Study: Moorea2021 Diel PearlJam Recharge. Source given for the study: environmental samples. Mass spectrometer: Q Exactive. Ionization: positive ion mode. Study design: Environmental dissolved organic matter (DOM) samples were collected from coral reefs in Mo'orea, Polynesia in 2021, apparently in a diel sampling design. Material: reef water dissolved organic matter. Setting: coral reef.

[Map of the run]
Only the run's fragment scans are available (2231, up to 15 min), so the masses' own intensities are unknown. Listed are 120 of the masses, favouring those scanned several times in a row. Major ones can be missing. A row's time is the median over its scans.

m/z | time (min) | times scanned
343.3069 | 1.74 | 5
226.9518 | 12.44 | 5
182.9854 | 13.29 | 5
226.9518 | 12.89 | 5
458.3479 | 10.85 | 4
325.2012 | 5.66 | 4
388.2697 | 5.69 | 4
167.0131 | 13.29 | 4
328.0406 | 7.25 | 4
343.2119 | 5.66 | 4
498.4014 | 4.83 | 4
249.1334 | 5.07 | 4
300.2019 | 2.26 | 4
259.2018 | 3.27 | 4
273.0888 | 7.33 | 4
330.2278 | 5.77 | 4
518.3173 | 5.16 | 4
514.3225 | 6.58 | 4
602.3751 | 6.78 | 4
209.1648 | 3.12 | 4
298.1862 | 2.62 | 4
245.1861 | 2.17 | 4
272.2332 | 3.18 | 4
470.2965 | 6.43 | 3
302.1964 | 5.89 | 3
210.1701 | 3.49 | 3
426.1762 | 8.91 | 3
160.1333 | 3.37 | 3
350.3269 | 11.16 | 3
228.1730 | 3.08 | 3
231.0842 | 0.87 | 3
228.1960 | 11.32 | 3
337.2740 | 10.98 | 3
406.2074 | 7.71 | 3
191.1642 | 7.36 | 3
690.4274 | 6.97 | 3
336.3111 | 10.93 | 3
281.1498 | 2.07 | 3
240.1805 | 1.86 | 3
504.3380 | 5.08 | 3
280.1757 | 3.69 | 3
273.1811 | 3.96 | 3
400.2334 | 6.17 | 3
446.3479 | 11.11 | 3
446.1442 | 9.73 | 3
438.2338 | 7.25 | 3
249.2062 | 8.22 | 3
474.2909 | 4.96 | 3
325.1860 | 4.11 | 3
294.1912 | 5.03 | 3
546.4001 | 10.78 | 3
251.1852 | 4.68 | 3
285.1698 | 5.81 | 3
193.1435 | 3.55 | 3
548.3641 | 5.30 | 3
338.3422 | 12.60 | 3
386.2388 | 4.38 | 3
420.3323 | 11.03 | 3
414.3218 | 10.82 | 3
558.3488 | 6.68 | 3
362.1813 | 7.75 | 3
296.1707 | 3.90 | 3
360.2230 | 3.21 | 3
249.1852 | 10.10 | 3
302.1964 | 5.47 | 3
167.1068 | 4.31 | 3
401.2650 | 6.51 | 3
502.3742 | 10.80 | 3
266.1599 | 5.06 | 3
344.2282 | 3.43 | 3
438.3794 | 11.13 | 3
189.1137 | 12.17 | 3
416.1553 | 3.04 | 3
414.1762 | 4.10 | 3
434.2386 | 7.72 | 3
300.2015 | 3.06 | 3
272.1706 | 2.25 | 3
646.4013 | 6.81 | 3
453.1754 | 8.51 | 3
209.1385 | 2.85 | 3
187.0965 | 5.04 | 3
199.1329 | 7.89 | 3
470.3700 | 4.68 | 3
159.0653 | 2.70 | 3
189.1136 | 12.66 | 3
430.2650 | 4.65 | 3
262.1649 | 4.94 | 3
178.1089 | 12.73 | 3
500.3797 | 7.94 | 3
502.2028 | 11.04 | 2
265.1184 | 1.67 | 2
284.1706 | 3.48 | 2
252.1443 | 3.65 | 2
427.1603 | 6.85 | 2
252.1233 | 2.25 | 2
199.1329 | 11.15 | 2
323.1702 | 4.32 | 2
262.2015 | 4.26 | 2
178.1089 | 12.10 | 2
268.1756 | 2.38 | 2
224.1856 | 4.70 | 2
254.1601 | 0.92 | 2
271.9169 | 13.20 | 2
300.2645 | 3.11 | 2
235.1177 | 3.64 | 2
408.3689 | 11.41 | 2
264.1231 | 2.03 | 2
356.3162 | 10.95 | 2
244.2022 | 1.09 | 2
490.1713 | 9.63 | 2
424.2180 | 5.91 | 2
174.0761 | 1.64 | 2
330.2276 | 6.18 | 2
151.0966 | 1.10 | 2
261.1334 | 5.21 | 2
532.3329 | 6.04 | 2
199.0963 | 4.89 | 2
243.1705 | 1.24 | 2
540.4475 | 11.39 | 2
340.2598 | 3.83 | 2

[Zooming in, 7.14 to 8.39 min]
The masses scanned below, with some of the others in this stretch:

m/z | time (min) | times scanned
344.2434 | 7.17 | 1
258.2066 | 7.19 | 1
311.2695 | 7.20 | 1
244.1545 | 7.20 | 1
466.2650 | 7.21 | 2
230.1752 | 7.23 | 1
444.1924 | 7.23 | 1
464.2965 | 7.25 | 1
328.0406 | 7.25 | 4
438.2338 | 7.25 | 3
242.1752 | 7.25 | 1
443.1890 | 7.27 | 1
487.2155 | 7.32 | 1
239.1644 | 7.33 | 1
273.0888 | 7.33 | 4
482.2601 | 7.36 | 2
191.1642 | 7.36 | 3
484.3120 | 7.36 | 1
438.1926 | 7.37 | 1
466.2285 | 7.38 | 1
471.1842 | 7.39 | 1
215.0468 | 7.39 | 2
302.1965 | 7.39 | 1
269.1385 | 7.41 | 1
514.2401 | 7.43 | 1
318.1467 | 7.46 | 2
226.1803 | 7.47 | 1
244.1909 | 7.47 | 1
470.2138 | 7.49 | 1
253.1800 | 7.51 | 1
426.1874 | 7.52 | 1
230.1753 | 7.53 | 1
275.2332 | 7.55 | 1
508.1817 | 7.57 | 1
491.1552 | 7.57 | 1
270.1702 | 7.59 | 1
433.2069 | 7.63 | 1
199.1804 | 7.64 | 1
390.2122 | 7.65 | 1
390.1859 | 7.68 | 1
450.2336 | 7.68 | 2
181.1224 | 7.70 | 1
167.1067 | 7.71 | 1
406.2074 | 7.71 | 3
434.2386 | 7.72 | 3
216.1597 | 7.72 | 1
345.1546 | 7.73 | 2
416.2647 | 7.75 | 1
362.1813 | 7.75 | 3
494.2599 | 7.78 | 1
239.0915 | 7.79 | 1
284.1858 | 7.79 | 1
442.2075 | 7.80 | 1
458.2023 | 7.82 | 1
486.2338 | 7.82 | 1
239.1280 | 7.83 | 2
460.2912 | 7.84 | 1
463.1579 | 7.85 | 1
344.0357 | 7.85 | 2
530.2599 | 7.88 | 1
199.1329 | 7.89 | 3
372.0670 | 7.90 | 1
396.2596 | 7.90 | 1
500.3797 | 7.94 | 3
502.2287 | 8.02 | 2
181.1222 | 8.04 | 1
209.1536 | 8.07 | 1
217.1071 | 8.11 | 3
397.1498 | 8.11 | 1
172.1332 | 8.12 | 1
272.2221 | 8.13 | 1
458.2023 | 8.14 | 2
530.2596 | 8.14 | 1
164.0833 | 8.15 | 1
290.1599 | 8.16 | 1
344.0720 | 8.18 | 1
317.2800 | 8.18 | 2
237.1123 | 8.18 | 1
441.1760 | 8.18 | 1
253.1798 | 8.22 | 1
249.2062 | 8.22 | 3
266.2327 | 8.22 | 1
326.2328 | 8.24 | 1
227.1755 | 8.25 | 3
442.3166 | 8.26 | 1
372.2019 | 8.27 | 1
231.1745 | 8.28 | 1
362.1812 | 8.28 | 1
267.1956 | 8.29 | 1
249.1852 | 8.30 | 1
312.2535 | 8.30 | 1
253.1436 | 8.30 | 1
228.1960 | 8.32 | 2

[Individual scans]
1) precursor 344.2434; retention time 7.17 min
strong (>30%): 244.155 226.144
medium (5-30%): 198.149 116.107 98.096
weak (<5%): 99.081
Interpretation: The ion is C18H34NO5+. Estimated probability 0.94.
Fragment ions: m/z 244.155 C12H22NO4+ | m/z 226.144 C12H20NO3+ | m/z 198.149 C11H20NO2+ | m/z 116.107 C6H14NO+ | m/z 99.081 C6H11O+ | m/z 98.096 C6H12N+

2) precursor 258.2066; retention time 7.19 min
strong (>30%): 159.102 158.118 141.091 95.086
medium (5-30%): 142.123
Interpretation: The ion is C14H28NO3+. Estimated probability 1.00.
Fragment ions: m/z 159.102 C8H15O3+ (loss of C6H13N) | m/z 158.118 C8H16NO2+ | m/z 141.091 C8H13O2+ | m/z 95.086 C7H11+

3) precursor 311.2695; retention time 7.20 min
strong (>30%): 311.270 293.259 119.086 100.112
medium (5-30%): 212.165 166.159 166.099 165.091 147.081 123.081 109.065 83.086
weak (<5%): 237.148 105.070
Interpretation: C18H35N2O2+; most likely C18H34N2O2 as [M+H]+. No structure assigned. Estimated probability 0.87.
Fragment ions: m/z 311.270 C18H35N2O2+ (precursor) | m/z 293.259 C18H33N2O+ (loss of H2O) | m/z 212.165 C12H22NO2+ (loss of C6H13N) | m/z 166.159 C11H20N+ | m/z 166.099 C10H14O2+• | m/z 165.091 C10H13O2+ | m/z 147.081 C10H11O+ | m/z 123.081 C8H11O+ | m/z 119.086 C9H11+ | m/z 109.065 C7H9O+ | m/z 105.070 C8H9+ | m/z 100.112 C6H14N+ | m/z 83.086 C6H11+
Chance of each structure for C18H34N2O2 [M+H]+: 1,8-diazacycloicosane-9,20-dione, O=C1CCCCCCCCCCC(=O)NCCCCCCN1 0.27 | none of these 0.73

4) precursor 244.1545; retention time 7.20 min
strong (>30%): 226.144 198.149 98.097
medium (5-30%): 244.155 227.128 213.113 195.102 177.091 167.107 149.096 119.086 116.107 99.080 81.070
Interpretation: The ion is C12H22NO4+. Estimated probability 1.00.
Fragment ions: m/z 244.155 C12H22NO4+ (precursor) | m/z 227.128 C12H19O4+ (loss of NH3) | m/z 226.144 C12H20NO3+ (loss of H2O) | m/z 213.113 C11H17O4+ (loss of CH5N) | m/z 198.149 C11H20NO2+ (loss of CH2O2) | m/z 195.102 C11H15O3+ | m/z 177.091 C11H13O2+ | m/z 167.107 C10H15O2+ (loss of C2H7NO2) | m/z 149.096 C10H13O+ | m/z 119.086 C9H11+ | m/z 116.107 C6H14NO+ | m/z 99.080 C6H11O+ | m/z 98.097 C6H12N+ | m/z 81.070 C6H9+

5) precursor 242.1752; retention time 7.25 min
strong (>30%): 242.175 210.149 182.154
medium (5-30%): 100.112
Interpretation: C13H24NO3+; most likely C13H23NO3 as [M+H]+. No structure assigned. Estimated probability 0.99.
Fragment ions: m/z 242.175 C13H24NO3+ (precursor) | m/z 210.149 C12H20NO2+ (loss of CH4O) | m/z 182.154 C11H20NO+ (loss of C2H4O2) | m/z 100.112 C6H14N+

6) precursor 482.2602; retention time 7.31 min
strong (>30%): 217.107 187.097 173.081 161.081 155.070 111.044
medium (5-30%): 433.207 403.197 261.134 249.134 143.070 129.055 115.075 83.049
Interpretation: C21H40NO11+; most likely C21H36O11 as [M+NH4]+. No structure assigned. Estimated probability 0.96.
Fragment ions: m/z 433.207 C20H33O10+ | m/z 403.197 C19H31O9+ | m/z 261.134 C12H21O6+ | m/z 249.134 C11H21O6+ | m/z 217.107 C10H17O5+ | m/z 187.097 C9H15O4+ | m/z 173.081 C8H13O4+ | m/z 161.081 C7H13O4+ | m/z 155.070 C8H11O3+ | m/z 143.070 C7H11O3+ | m/z 129.055 C6H9O3+ | m/z 115.075 C6H11O2+ | m/z 111.044 C6H7O2+ | m/z 83.049 C5H7O+

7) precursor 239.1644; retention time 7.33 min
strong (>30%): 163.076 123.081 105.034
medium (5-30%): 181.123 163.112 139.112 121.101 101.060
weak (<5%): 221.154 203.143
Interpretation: The ion is C14H23O3+. Estimated probability 1.00.
Fragment ions: m/z 221.154 C14H21O2+ (loss of H2O) | m/z 203.143 C14H19O+ (loss of 2 H2O) | m/z 181.123 C11H17O2+ (loss of C3H6O) | m/z 163.112 C11H15O+ (loss of C3H8O2) | m/z 139.112 C9H15O+ | m/z 123.081 C8H11O+ | m/z 121.101 C9H13+ | m/z 105.034 C7H5O+ | m/z 101.060 C5H9O2+

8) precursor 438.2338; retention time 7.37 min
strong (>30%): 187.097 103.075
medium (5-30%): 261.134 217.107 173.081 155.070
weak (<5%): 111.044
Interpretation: C19H36NO10+; most likely C19H32O10 as [M+NH4]+. No structure assigned. Estimated probability 0.92. Class: Carboxylic acids and derivatives. A better scan would help confirm this.
Fragment ions: m/z 261.134 C12H21O6+ | m/z 217.107 C10H17O5+ | m/z 187.097 C9H15O4+ | m/z 173.081 C8H13O4+ | m/z 155.070 C8H11O3+ | m/z 111.044 C6H7O2+ | m/z 103.075 C5H11O2+

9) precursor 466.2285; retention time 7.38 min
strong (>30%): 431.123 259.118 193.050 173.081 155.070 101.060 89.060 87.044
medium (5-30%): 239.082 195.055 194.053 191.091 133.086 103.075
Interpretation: C20H36NO11+; most likely C20H32O11 as [M+NH4]+. No structure assigned. Estimated probability 0.95.
Fragment ions: m/z 259.118 C12H19O6+ | m/z 193.050 C10H9O4+ | m/z 191.091 C8H15O5+ | m/z 173.081 C8H13O4+ | m/z 155.070 C8H11O3+ | m/z 133.086 C6H13O3+ | m/z 103.075 C5H11O2+ | m/z 101.060 C5H9O2+ | m/z 89.060 C4H9O2+ | m/z 87.044 C4H7O2+

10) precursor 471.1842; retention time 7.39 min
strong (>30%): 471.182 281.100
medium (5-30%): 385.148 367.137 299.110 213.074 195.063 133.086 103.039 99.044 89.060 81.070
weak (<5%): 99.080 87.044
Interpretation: Elutes with scan 9, and together they fit one molecule, C20H32O11, as [M+NH4]+ there and [M+Na]+ here. So this ion is probably C20H32NaO11+.
Fragment ions: m/z 471.182 C20H32NaO11+ (precursor) | m/z 385.148 C16H26NaO9+ (loss of C4H6O2) | m/z 367.137 C16H24NaO8+ | m/z 299.110 C12H20NaO7+ | m/z 281.100 C12H18NaO6+ | m/z 213.074 C8H14NaO5+ | m/z 195.063 C8H12NaO4+ | m/z 133.086 C6H13O3+ | m/z 103.039 C4H7O3+ | m/z 99.080 C6H11O+ | m/z 99.044 C5H7O2+ | m/z 89.060 C4H9O2+ | m/z 87.044 C4H7O2+ | m/z 81.070 C6H9+
Chance of each structure for C20H32O11 [M+Na]+: CC(O)CC(=O)OC(C)CC(=O)OC(C)CC(=O)OC(C)CC(=O)OC(C)CC(=O)O 0.43 | COCOC(C=CC(=O)O)C(C)OC(=O)C=CC(OCOC)C(C)OC(=O)CC(C)O 0.03 | none of these 0.54

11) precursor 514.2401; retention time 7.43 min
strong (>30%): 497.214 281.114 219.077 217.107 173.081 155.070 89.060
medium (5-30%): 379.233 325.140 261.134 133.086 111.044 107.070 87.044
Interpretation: Tentative composition C23H36N3O10+. Estimated probability 0.88.
Fragment ions: m/z 497.214 C23H33N2O10+ (loss of NH3) | m/z 325.140 C15H21N2O6+ | m/z 281.114 C13H17N2O5+ | m/z 261.134 C12H21O6+ | m/z 219.077 C11H11N2O3+ | m/z 217.107 C10H17O5+ | m/z 173.081 C8H13O4+ | m/z 155.070 C8H11O3+ | m/z 133.086 C6H13O3+ | m/z 111.044 C6H7O2+ | m/z 107.070 C4H11O3+ | m/z 89.060 C4H9O2+ | m/z 87.044 C4H7O2+

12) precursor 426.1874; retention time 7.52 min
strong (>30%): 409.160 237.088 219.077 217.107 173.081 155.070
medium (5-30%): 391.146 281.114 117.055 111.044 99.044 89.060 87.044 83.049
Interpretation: Tentative composition C19H28N3O8+. Estimated probability 0.52.
Fragment ions: m/z 409.160 C19H25N2O8+ (loss of NH3) | m/z 281.114 C13H17N2O5+ | m/z 237.088 C11H13N2O4+ | m/z 219.077 C11H11N2O3+ | m/z 217.107 C10H17O5+ | m/z 173.081 C8H13O4+ | m/z 155.070 C8H11O3+ | m/z 117.055 C5H9O3+ | m/z 111.044 C6H7O2+ | m/z 99.044 C5H7O2+ | m/z 89.060 C4H9O2+ | m/z 87.044 C4H7O2+ | m/z 83.049 C5H7O+

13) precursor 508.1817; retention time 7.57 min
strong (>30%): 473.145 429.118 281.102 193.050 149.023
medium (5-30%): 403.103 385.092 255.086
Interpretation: [M+NH4]+ of C24H26O11; a weak lead is O=C(OCCO)c1ccc(C(=O)OCCOC(=O)c2ccc(C(=O)OCCOCCO)cc2)cc1 or something close to it. Estimated probability 0.51.
Fragment ions: m/z 473.145 C24H25O10+ (loss of H2O + NH3) | m/z 429.118 C22H21O9+ | m/z 403.103 C20H19O9+ | m/z 281.102 C14H17O6+ | m/z 255.086 C12H15O6+ | m/z 193.050 C10H9O4+ | m/z 149.023 C8H5O3+
Chance of each structure for C24H26O11 [M+NH4]+: O=C(OCCO)c1ccc(C(=O)OCCOC(=O)c2ccc(C(=O)OCCOCCO)cc2)cc1 0.14 | none of these 0.86

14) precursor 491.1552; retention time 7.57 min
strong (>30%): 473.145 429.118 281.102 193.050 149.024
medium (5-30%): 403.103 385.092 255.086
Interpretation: Elutes with scan 13, and the two masses fit one molecule, C24H26O11, as [M+NH4]+ there and [M+H]+ here. That would make the ion C24H27O11+.
Fragment ions: m/z 473.145 C24H25O10+ (loss of H2O) | m/z 429.118 C22H21O9+ (loss of C2H6O2) | m/z 403.103 C20H19O9+ (loss of C4H8O2) | m/z 385.092 C20H17O8+ | m/z 281.102 C14H17O6+ | m/z 255.086 C12H15O6+ | m/z 193.050 C10H9O4+ | m/z 149.024 C8H5O3+

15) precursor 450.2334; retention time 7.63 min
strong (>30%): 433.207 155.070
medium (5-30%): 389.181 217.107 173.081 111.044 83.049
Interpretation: [M+NH4]+ of C20H32O10, probably 1,4,7,14,17,20-hexaoxacyclohexacosane-8,13,21,26-tetrone, O=C1CCCCC(=O)OCCOCCOC(=O)CCCCC(=O)OCCOCCO1. Estimated probability 0.73. Class: Carboxylic acids and derivatives.
Fragment ions: m/z 433.207 C20H33O10+ (loss of NH3) | m/z 389.181 C18H29O9+ (loss of C2H7NO) | m/z 217.107 C10H17O5+ | m/z 173.081 C8H13O4+ | m/z 155.070 C8H11O3+ | m/z 111.044 C6H7O2+ | m/z 83.049 C5H7O+
Chance of each structure for C20H32O10 [M+NH4]+: 1,4,7,14,17,20-hexaoxacyclohexacosane-8,13,21,26-tetrone, O=C1CCCCC(=O)OCCOCCOC(=O)CCCCC(=O)OCCOCCO1 0.73 | none of these 0.27

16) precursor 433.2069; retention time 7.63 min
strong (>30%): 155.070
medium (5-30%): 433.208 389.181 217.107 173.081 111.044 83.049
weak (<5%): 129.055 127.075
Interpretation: Comes out with scan 15, and together they fit one molecule, C20H32O10, as [M+NH4]+ there and [M+H]+ here. That would make the ion C20H33O10+.
Fragment ions: m/z 433.208 C20H33O10+ (precursor) | m/z 389.181 C18H29O9+ (loss of C2H4O) | m/z 217.107 C10H17O5+ | m/z 173.081 C8H13O4+ | m/z 155.070 C8H11O3+ | m/z 129.055 C6H9O3+ | m/z 127.075 C7H11O2+ | m/z 111.044 C6H7O2+ | m/z 83.049 C5H7O+

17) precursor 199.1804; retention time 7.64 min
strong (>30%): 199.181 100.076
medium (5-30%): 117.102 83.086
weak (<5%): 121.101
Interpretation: C11H23N2O+; most likely C11H22N2O as [M+H]+. No structure assigned. Estimated probability 0.97.
Fragment ions: m/z 199.181 C11H23N2O+ (precursor) | m/z 121.101 C9H13+ | m/z 117.102 C5H13N2O+ (loss of C6H10) | m/z 100.076 C5H10NO+ (loss of C6H13N) | m/z 83.086 C6H11+

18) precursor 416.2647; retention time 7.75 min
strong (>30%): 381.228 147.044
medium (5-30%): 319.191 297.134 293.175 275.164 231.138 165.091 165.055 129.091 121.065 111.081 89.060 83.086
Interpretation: C21H38NO7+; most likely C21H34O7 as [M+NH4]+. No structure assigned. Estimated probability 0.97.
Fragment ions: m/z 381.228 C21H33O6+ (loss of H2O + NH3) | m/z 319.191 C19H27O4+ | m/z 165.091 C10H13O2+ | m/z 165.055 C9H9O3+ | m/z 147.044 C9H7O2+ | m/z 129.091 C7H13O2+ | m/z 121.065 C8H9O+ | m/z 111.081 C7H11O+ | m/z 89.060 C4H9O2+ | m/z 83.086 C6H11+

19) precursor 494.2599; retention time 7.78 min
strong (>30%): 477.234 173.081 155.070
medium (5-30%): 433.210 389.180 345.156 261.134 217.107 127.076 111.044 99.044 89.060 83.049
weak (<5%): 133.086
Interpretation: C22H40NO11+; most likely C22H36O11 as [M+NH4]+. No structure assigned. Estimated probability 0.96. Class: Carboxylic acids and derivatives.
Fragment ions: m/z 477.234 C22H37O11+ (loss of NH3) | m/z 389.180 C18H29O9+ | m/z 261.134 C12H21O6+ | m/z 217.107 C10H17O5+ | m/z 173.081 C8H13O4+ | m/z 155.070 C8H11O3+ | m/z 133.086 C6H13O3+ | m/z 127.076 C7H11O2+ | m/z 111.044 C6H7O2+ | m/z 99.044 C5H7O2+ | m/z 89.060 C4H9O2+ | m/z 83.049 C5H7O+

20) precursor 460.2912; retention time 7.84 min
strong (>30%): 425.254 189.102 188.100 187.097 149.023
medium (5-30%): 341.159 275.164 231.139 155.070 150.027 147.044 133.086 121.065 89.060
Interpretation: Neutral losses: H2O + NH3 to 425.254. By mass alone: 155.070 C8H11O3+, 133.086 C6H13O3+, 121.065 C8H9O+, 89.060 C4H9O2+.

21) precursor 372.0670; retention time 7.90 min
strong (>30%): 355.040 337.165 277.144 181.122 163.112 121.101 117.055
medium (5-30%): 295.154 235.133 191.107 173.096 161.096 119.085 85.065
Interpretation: Neutral losses: NH3 to 355.040. By mass alone: 163.112 C11H15O+, 121.101 C9H13+, 119.085 C9H11+, 117.055 C5H9O3+, 85.065 C5H9O+.

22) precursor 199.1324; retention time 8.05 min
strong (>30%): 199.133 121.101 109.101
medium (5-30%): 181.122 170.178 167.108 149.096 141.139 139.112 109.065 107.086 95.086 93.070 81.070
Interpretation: The ion is C11H19O3+. Estimated probability 1.00.
Fragment ions: m/z 199.133 C11H19O3+ (precursor) | m/z 181.122 C11H17O2+ (loss of H2O) | m/z 167.108 C10H15O2+ (loss of CH4O) | m/z 149.096 C10H13O+ | m/z 139.112 C9H15O+ (loss of C2H4O2) | m/z 121.101 C9H13+ (loss of C2H6O3) | m/z 109.101 C8H13+ (loss of C3H6O3) | m/z 109.065 C7H9O+ (loss of C4H10O2) | m/z 107.086 C8H11+ (loss of C3H8O3) | m/z 95.086 C7H11+ | m/z 93.070 C7H9+ | m/z 81.070 C6H9+

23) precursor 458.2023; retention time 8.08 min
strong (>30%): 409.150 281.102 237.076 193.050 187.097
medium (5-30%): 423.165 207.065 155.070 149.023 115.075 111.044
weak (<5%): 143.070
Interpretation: C21H32NO10+; most likely C21H28O10 as [M+NH4]+. No structure assigned. Estimated probability 0.87.
Fragment ions: m/z 423.165 C21H27O9+ (loss of H2O + NH3) | m/z 409.150 C20H25O9+ | m/z 281.102 C14H17O6+ | m/z 237.076 C12H13O5+ | m/z 207.065 C11H11O4+ | m/z 193.050 C10H9O4+ | m/z 187.097 C9H15O4+ | m/z 155.070 C8H11O3+ | m/z 149.023 C8H5O3+ | m/z 143.070 C7H11O3+ | m/z 115.075 C6H11O2+ | m/z 111.044 C6H7O2+

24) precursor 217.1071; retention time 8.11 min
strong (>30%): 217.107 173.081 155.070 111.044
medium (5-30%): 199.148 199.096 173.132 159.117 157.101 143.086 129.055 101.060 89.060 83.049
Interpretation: The ion is C10H17O5+. Estimated probability 0.99.
Fragment ions: m/z 217.107 C10H17O5+ (precursor) | m/z 199.096 C10H15O4+ (loss of H2O) | m/z 173.081 C8H13O4+ (loss of C2H4O) | m/z 155.070 C8H11O3+ (loss of C2H6O2) | m/z 129.055 C6H9O3+ (loss of C4H8O2) | m/z 111.044 C6H7O2+ | m/z 101.060 C5H9O2+ | m/z 89.060 C4H9O2+ | m/z 83.049 C5H7O+

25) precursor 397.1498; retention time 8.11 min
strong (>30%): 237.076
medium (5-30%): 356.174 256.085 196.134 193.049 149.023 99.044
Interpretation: Tentative composition C19H25O9+. This ion alone may not settle the call. Estimated probability 0.61.
Fragment ions: m/z 237.076 C12H13O5+ | m/z 193.049 C10H9O4+ | m/z 149.023 C8H5O3+ | m/z 99.044 C5H7O2+

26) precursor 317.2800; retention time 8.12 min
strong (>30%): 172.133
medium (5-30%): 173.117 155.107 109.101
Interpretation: Tentative composition C17H37N2O3+. This ion alone may not settle the call. Estimated probability 0.77.
Fragment ions: m/z 173.117 C9H17O3+ | m/z 172.133 C9H18NO2+ | m/z 155.107 C9H15O2+ | m/z 109.101 C8H13+

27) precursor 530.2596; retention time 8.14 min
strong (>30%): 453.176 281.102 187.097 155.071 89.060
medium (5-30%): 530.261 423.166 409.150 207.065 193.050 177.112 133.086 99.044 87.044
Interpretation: C25H40NO11+; most likely C25H36O11 as [M+NH4]+. No structure assigned. Estimated probability 0.95.
Fragment ions: m/z 530.261 C25H40NO11+ (precursor) | m/z 453.176 C22H29O10+ | m/z 281.102 C14H17O6+ | m/z 207.065 C11H11O4+ | m/z 193.050 C10H9O4+ | m/z 187.097 C9H15O4+ | m/z 177.112 C8H17O4+ | m/z 155.071 C8H11O3+ | m/z 133.086 C6H13O3+ | m/z 99.044 C5H7O2+ | m/z 89.060 C4H9O2+ | m/z 87.044 C4H7O2+

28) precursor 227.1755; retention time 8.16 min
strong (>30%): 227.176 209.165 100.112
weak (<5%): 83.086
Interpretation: The ion is C12H23N2O2+. Estimated probability 1.00.
Fragment ions: m/z 227.176 C12H23N2O2+ (precursor) | m/z 209.165 C12H21N2O+ (loss of H2O) | m/z 100.112 C6H14N+ | m/z 83.086 C6H11+

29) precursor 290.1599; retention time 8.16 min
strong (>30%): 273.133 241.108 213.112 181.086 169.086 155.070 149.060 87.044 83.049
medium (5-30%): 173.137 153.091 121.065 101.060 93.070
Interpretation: The ion is C13H24NO6+. Estimated probability 0.99.
Fragment ions: m/z 273.133 C13H21O6+ (loss of NH3) | m/z 241.108 C12H17O5+ | m/z 213.112 C11H17O4+ (loss of C2H7NO2) | m/z 181.086 C10H13O3+ | m/z 169.086 C9H13O3+ | m/z 155.070 C8H11O3+ | m/z 153.091 C9H13O2+ | m/z 149.060 C9H9O2+ | m/z 121.065 C8H9O+ | m/z 101.060 C5H9O2+ | m/z 93.070 C7H9+ | m/z 87.044 C4H7O2+ | m/z 83.049 C5H7O+

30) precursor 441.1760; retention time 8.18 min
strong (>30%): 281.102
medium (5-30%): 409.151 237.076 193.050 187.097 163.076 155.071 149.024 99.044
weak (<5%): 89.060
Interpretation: Comes out with scan 23, and together they fit one molecule, C21H28O10, as [M+NH4]+ there and [M+H]+ here. That would make the ion C21H29O10+.
Fragment ions: m/z 409.151 C20H25O9+ (loss of CH4O) | m/z 281.102 C14H17O6+ | m/z 237.076 C12H13O5+ | m/z 193.050 C10H9O4+ | m/z 187.097 C9H15O4+ | m/z 163.076 C10H11O2+ | m/z 155.071 C8H11O3+ | m/z 149.024 C8H5O3+ | m/z 99.044 C5H7O2+ | m/z 89.060 C4H9O2+

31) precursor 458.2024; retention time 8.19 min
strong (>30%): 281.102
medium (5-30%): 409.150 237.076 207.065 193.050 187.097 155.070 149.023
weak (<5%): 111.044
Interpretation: C21H32NO10+; most likely C21H28O10 as [M+NH4]+. No structure assigned. Estimated probability 0.97.
Fragment ions: m/z 409.150 C20H25O9+ | m/z 281.102 C14H17O6+ | m/z 237.076 C12H13O5+ | m/z 207.065 C11H11O4+ | m/z 193.050 C10H9O4+ | m/z 187.097 C9H15O4+ | m/z 155.070 C8H11O3+ | m/z 149.023 C8H5O3+ | m/z 111.044 C6H7O2+

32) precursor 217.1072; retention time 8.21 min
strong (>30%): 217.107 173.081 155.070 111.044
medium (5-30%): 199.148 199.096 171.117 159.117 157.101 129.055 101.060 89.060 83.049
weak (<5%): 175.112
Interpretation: The ion is C10H17O5+. Estimated probability 0.99.
Fragment ions: m/z 217.107 C10H17O5+ (precursor) | m/z 199.096 C10H15O4+ (loss of H2O) | m/z 173.081 C8H13O4+ (loss of C2H4O) | m/z 155.070 C8H11O3+ (loss of C2H6O2) | m/z 129.055 C6H9O3+ (loss of C4H8O2) | m/z 111.044 C6H7O2+ | m/z 101.060 C5H9O2+ | m/z 89.060 C4H9O2+ | m/z 83.049 C5H7O+

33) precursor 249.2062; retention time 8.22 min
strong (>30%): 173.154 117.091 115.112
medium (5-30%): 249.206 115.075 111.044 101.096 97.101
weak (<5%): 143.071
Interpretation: C13H29O4+; most likely C13H28O4 as [M+H]+. No structure assigned. Estimated probability 0.97. Class: Organooxygen compounds.
Fragment ions: m/z 249.206 C13H29O4+ (precursor) | m/z 173.154 C10H21O2+ (loss of C3H8O2) | m/z 117.091 C6H13O2+ | m/z 115.112 C7H15O+ | m/z 115.075 C6H11O2+ | m/z 101.096 C6H13O+ | m/z 97.101 C7H13+

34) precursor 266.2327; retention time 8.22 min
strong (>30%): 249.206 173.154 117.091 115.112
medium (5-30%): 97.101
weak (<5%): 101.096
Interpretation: Comes out with scan 33, and together they fit one molecule, C13H28O4, as [M+H]+ there and [M+NH4]+ here. [M+NH4]+ of C13H28O4, probably Tri(propylene glycol) butyl ether, CCCCOCC(C)OCC(C)OCC(C)O. Estimated probability 0.71.
Fragment ions: m/z 249.206 C13H29O4+ (loss of NH3) | m/z 173.154 C10H21O2+ (*C(C)COC(C)COCCCC) | m/z 117.091 C6H13O2+ (*CC(C)OCC(C)O) | m/z 115.112 C7H15O+ (*C(C)COCCCC) | m/z 101.096 C6H13O+ | m/z 97.101 C7H13+
Chance of each structure for C13H28O4 [M+NH4]+: Tri(propylene glycol) butyl ether, CCCCOCC(C)OCC(C)OCC(C)O 0.71 | 3-[3-(3-butoxypropoxy)propoxy]propan-1-ol, CCCCOCCCOCCCOCCCO 0.08 | none of these 0.21

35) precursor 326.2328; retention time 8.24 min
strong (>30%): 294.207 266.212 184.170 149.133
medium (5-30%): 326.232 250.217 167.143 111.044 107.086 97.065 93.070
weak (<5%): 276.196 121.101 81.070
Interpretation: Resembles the [M+H]+ spectrum of FA 11:1 amide of valine (m/z 284.2220); the precursor differs by +C2H2O. Likely C18H31NO4, observed as [M+H]+. Treat the relationship as a lead only.
Fragment ions: m/z 326.232 C18H32NO4+ (precursor) | m/z 294.207 C17H28NO3+ (loss of CH4O) | m/z 266.212 C16H28NO2+ (loss of C2H4O2) | m/z 167.143 C11H19O+ | m/z 149.133 C11H17+ | m/z 121.101 C9H13+ | m/z 107.086 C8H11+ | m/z 97.065 C6H9O+ | m/z 93.070 C7H9+ | m/z 81.070 C6H9+

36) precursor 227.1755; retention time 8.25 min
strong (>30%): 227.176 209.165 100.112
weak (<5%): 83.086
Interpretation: The ion is C12H23N2O2+. Estimated probability 1.00.
Fragment ions: m/z 227.176 C12H23N2O2+ (precursor) | m/z 209.165 C12H21N2O+ (loss of H2O) | m/z 100.112 C6H14N+ | m/z 83.086 C6H11+

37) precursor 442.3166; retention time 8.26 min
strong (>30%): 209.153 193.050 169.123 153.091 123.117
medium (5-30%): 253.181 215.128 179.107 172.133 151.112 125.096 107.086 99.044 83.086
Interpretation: The ion is C24H44NO6+. Estimated probability 0.93.
Fragment ions: m/z 253.181 C15H25O3+ | m/z 215.128 C11H19O4+ | m/z 209.153 C13H21O2+ | m/z 193.050 C10H9O4+ | m/z 179.107 C11H15O2+ | m/z 172.133 C9H18NO2+ | m/z 169.123 C10H17O2+ | m/z 153.091 C9H13O2+ | m/z 151.112 C10H15O+ | m/z 125.096 C8H13O+ | m/z 123.117 C9H15+ | m/z 107.086 C8H11+ | m/z 99.044 C5H7O2+ | m/z 83.086 C6H11+

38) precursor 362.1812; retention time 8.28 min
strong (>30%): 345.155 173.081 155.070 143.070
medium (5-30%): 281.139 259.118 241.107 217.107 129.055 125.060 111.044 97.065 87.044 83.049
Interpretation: C16H28NO8+; most likely C16H24O8 as [M+NH4]+. No structure assigned. Estimated probability 0.93.
Fragment ions: m/z 345.155 C16H25O8+ (loss of NH3) | m/z 281.139 C15H21O5+ | m/z 259.118 C12H19O6+ | m/z 241.107 C12H17O5+ | m/z 217.107 C10H17O5+ | m/z 173.081 C8H13O4+ | m/z 155.070 C8H11O3+ | m/z 143.070 C7H11O3+ | m/z 129.055 C6H9O3+ | m/z 125.060 C7H9O2+ | m/z 111.044 C6H7O2+ | m/z 97.065 C6H9O+ | m/z 87.044 C4H7O2+ | m/z 83.049 C5H7O+
Chance of each structure for C16H24O8 [M+NH4]+: 1,4,11,14-tetraoxacycloicosane-5,10,15,20-tetrone, O=C1CCCCC(=O)OCCOC(=O)CCCCC(=O)OCCO1 0.53 | 1,6,11,16-tetraoxacycloicosane-2,5,12,15-tetrone, O=C1CCC(=O)OCCCCOC(=O)CCC(=O)OCCCCO1 0.03 | none of these 0.44

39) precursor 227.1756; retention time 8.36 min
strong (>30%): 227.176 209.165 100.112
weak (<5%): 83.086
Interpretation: The ion is C12H23N2O2+. Estimated probability 1.00.
Fragment ions: m/z 227.176 C12H23N2O2+ (precursor) | m/z 209.165 C12H21N2O+ (loss of H2O) | m/z 100.112 C6H14N+ | m/z 83.086 C6H11+

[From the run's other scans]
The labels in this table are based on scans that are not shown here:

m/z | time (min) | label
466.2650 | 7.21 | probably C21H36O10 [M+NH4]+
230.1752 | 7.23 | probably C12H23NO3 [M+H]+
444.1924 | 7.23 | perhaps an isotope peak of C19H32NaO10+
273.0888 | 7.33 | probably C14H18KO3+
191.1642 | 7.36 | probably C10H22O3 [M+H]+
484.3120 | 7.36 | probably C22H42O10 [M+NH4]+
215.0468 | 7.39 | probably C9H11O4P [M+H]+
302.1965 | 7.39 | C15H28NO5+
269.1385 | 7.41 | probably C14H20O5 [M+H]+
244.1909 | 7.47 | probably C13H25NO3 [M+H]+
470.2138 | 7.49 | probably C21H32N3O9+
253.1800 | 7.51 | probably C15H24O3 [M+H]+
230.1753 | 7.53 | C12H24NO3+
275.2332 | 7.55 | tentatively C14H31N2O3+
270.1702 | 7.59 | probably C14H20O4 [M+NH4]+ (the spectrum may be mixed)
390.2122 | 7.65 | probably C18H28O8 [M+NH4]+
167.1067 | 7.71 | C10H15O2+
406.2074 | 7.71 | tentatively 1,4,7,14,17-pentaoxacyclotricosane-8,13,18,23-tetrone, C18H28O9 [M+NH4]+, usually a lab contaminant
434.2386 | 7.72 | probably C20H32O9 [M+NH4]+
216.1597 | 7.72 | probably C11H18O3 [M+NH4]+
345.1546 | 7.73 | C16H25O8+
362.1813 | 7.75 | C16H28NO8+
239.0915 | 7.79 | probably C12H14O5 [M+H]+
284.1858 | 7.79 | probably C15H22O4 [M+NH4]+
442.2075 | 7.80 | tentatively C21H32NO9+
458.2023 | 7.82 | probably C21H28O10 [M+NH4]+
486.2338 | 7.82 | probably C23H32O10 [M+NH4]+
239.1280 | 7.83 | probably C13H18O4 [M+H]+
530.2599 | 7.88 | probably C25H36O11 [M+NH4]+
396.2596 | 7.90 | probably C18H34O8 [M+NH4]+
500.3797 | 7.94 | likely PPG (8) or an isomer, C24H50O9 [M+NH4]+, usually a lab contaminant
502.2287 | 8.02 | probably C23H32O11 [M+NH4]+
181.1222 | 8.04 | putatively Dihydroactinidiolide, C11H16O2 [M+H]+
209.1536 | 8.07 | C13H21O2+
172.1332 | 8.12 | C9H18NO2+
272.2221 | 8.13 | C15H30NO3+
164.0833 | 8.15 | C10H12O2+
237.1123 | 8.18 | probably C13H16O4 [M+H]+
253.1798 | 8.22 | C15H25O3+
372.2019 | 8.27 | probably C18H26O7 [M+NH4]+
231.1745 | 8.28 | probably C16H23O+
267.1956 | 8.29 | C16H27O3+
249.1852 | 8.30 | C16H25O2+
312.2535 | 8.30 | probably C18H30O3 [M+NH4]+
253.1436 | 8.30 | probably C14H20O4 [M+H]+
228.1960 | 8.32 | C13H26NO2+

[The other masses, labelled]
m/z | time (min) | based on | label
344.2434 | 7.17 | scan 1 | C18H34NO5+
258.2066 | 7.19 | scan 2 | C14H28NO3+
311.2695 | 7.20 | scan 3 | probably C18H34N2O2 [M+H]+
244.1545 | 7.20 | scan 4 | C12H22NO4+
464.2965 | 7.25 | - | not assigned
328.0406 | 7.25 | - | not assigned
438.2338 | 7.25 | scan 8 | probably C19H32O10 [M+NH4]+
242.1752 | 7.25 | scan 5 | probably C13H23NO3 [M+H]+
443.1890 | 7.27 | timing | probably [M+Na]+ of the molecule that gives 438.2338 (C19H32O10)
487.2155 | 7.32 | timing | probably [M+Na]+ of the molecule that gives 482.2601 (C21H36O11)
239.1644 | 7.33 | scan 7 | C14H23O3+
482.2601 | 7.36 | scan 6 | probably C21H36O11 [M+NH4]+
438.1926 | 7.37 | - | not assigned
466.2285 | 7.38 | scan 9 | probably C20H32O11 [M+NH4]+
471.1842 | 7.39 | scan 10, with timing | probably [M+Na]+ of the molecule that gives 466.2285 (C20H32O11)
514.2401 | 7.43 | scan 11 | tentatively C23H36N3O10+
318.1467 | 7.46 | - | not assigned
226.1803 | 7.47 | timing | probably [M+H-H2O]+ of the molecule that gives 244.1909 (C13H25NO3)
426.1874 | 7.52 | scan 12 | tentatively C19H28N3O8+
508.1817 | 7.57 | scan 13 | tentatively O=C(OCCO)c1ccc(C(=O)OCCOC(=O)c2ccc(C(=O)OCCOCCO)cc2)cc1 or an isomer, C24H26O11 [M+NH4]+, usually a lab contaminant
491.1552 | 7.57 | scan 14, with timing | probably [M+H]+ of the molecule that gives 508.1817 (C24H26O11), usually a lab contaminant
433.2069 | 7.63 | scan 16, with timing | probably [M+H]+ of the molecule that gives 450.2336 (C20H32O10), usually a lab contaminant
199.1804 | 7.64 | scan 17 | probably C11H22N2O [M+H]+
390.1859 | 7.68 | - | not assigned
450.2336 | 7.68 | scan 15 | likely 1,4,7,14,17,20-hexaoxacyclohexacosane-8,13,21,26-tetrone, C20H32O10 [M+NH4]+, usually a lab contaminant
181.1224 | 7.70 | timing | probably [M+H-H2O]+ of the molecule that gives 216.1597 (C11H18O3)
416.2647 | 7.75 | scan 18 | probably C21H34O7 [M+NH4]+
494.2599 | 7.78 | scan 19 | probably C22H36O11 [M+NH4]+
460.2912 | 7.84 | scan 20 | not assigned
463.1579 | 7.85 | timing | probably [M+Na]+ of the molecule that gives 458.2023 (C21H28O10)
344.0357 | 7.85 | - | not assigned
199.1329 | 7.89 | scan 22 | C11H19O3+
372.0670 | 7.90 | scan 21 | not assigned
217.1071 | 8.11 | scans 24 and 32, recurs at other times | C10H17O5+ (perhaps background, or a peak's tail)
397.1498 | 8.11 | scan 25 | tentatively C19H25O9+
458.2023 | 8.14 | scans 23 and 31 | probably C21H28O10 [M+NH4]+
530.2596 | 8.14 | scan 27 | probably C25H36O11 [M+NH4]+
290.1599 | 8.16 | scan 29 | C13H24NO6+
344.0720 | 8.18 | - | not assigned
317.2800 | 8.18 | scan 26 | tentatively C17H37N2O3+
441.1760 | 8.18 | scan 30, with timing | probably [M+H]+ of the molecule that gives 458.2023 (C21H28O10)
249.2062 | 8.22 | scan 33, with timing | probably [M+H]+ of the molecule that gives 266.2327 (likely Tri(propylene glycol) butyl ether), usually a lab contaminant
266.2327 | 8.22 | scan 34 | likely Tri(propylene glycol) butyl ether, C13H28O4 [M+NH4]+, usually a lab contaminant
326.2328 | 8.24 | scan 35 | probably C18H31NO4 [M+H]+
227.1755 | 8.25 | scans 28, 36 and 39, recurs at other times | C12H23N2O2+ (perhaps background, or a peak's tail)
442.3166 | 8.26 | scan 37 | C24H44NO6+
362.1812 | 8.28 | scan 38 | probably C16H24O8 [M+NH4]+

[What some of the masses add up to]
- At 7.25 min, 2 masses probably come from one molecule, C19H32O10: 438.2338 [M+NH4]+ and 443.1890 [M+Na]+.
- At 7.36 min, 2 masses probably come from one molecule, C21H36O11: 482.2601 [M+NH4]+ and 487.2155 [M+Na]+.
- At 7.38 min, 2 masses probably come from one molecule, C20H32O11: 466.2285 [M+NH4]+ and 471.1842 [M+Na]+.
- At 7.47 min, 2 masses probably come from one molecule, C13H25NO3: 244.1909 [M+H]+ and 226.1803 [M+H-H2O]+.
- At 7.57 min, 2 masses probably come from one molecule, tentatively O=C(OCCO)c1ccc(C(=O)OCCOC(=O)c2ccc(C(=O)OCCOCCO)cc2)cc1 or an isomer (C24H26O11), usually a lab contaminant: 508.1817 [M+NH4]+ and 491.1552 [M+H]+.
- At 7.68 min, 2 masses probably come from one molecule, likely 1,4,7,14,17,20-hexaoxacyclohexacosane-8,13,21,26-tetrone (C20H32O10), usually a lab contaminant: 450.2336 [M+NH4]+ and 433.2069 [M+H]+.
- At 7.72 min, 2 masses probably come from one molecule, C11H18O3: 216.1597 [M+NH4]+ and 181.1224 [M+H-H2O]+.
- At 7.82 min, 2 masses probably come from one molecule, C21H28O10: 458.2023 [M+NH4]+ and 463.1579 [M+Na]+.
- At 8.14 min, 2 masses probably come from one molecule, C21H28O10: 458.2023 [M+NH4]+ and 441.1760 [M+H]+.
- At 8.22 min, 2 masses probably come from one molecule, likely Tri(propylene glycol) butyl ether (C13H28O4), usually a lab contaminant: 266.2327 [M+NH4]+ and 249.2062 [M+H]+.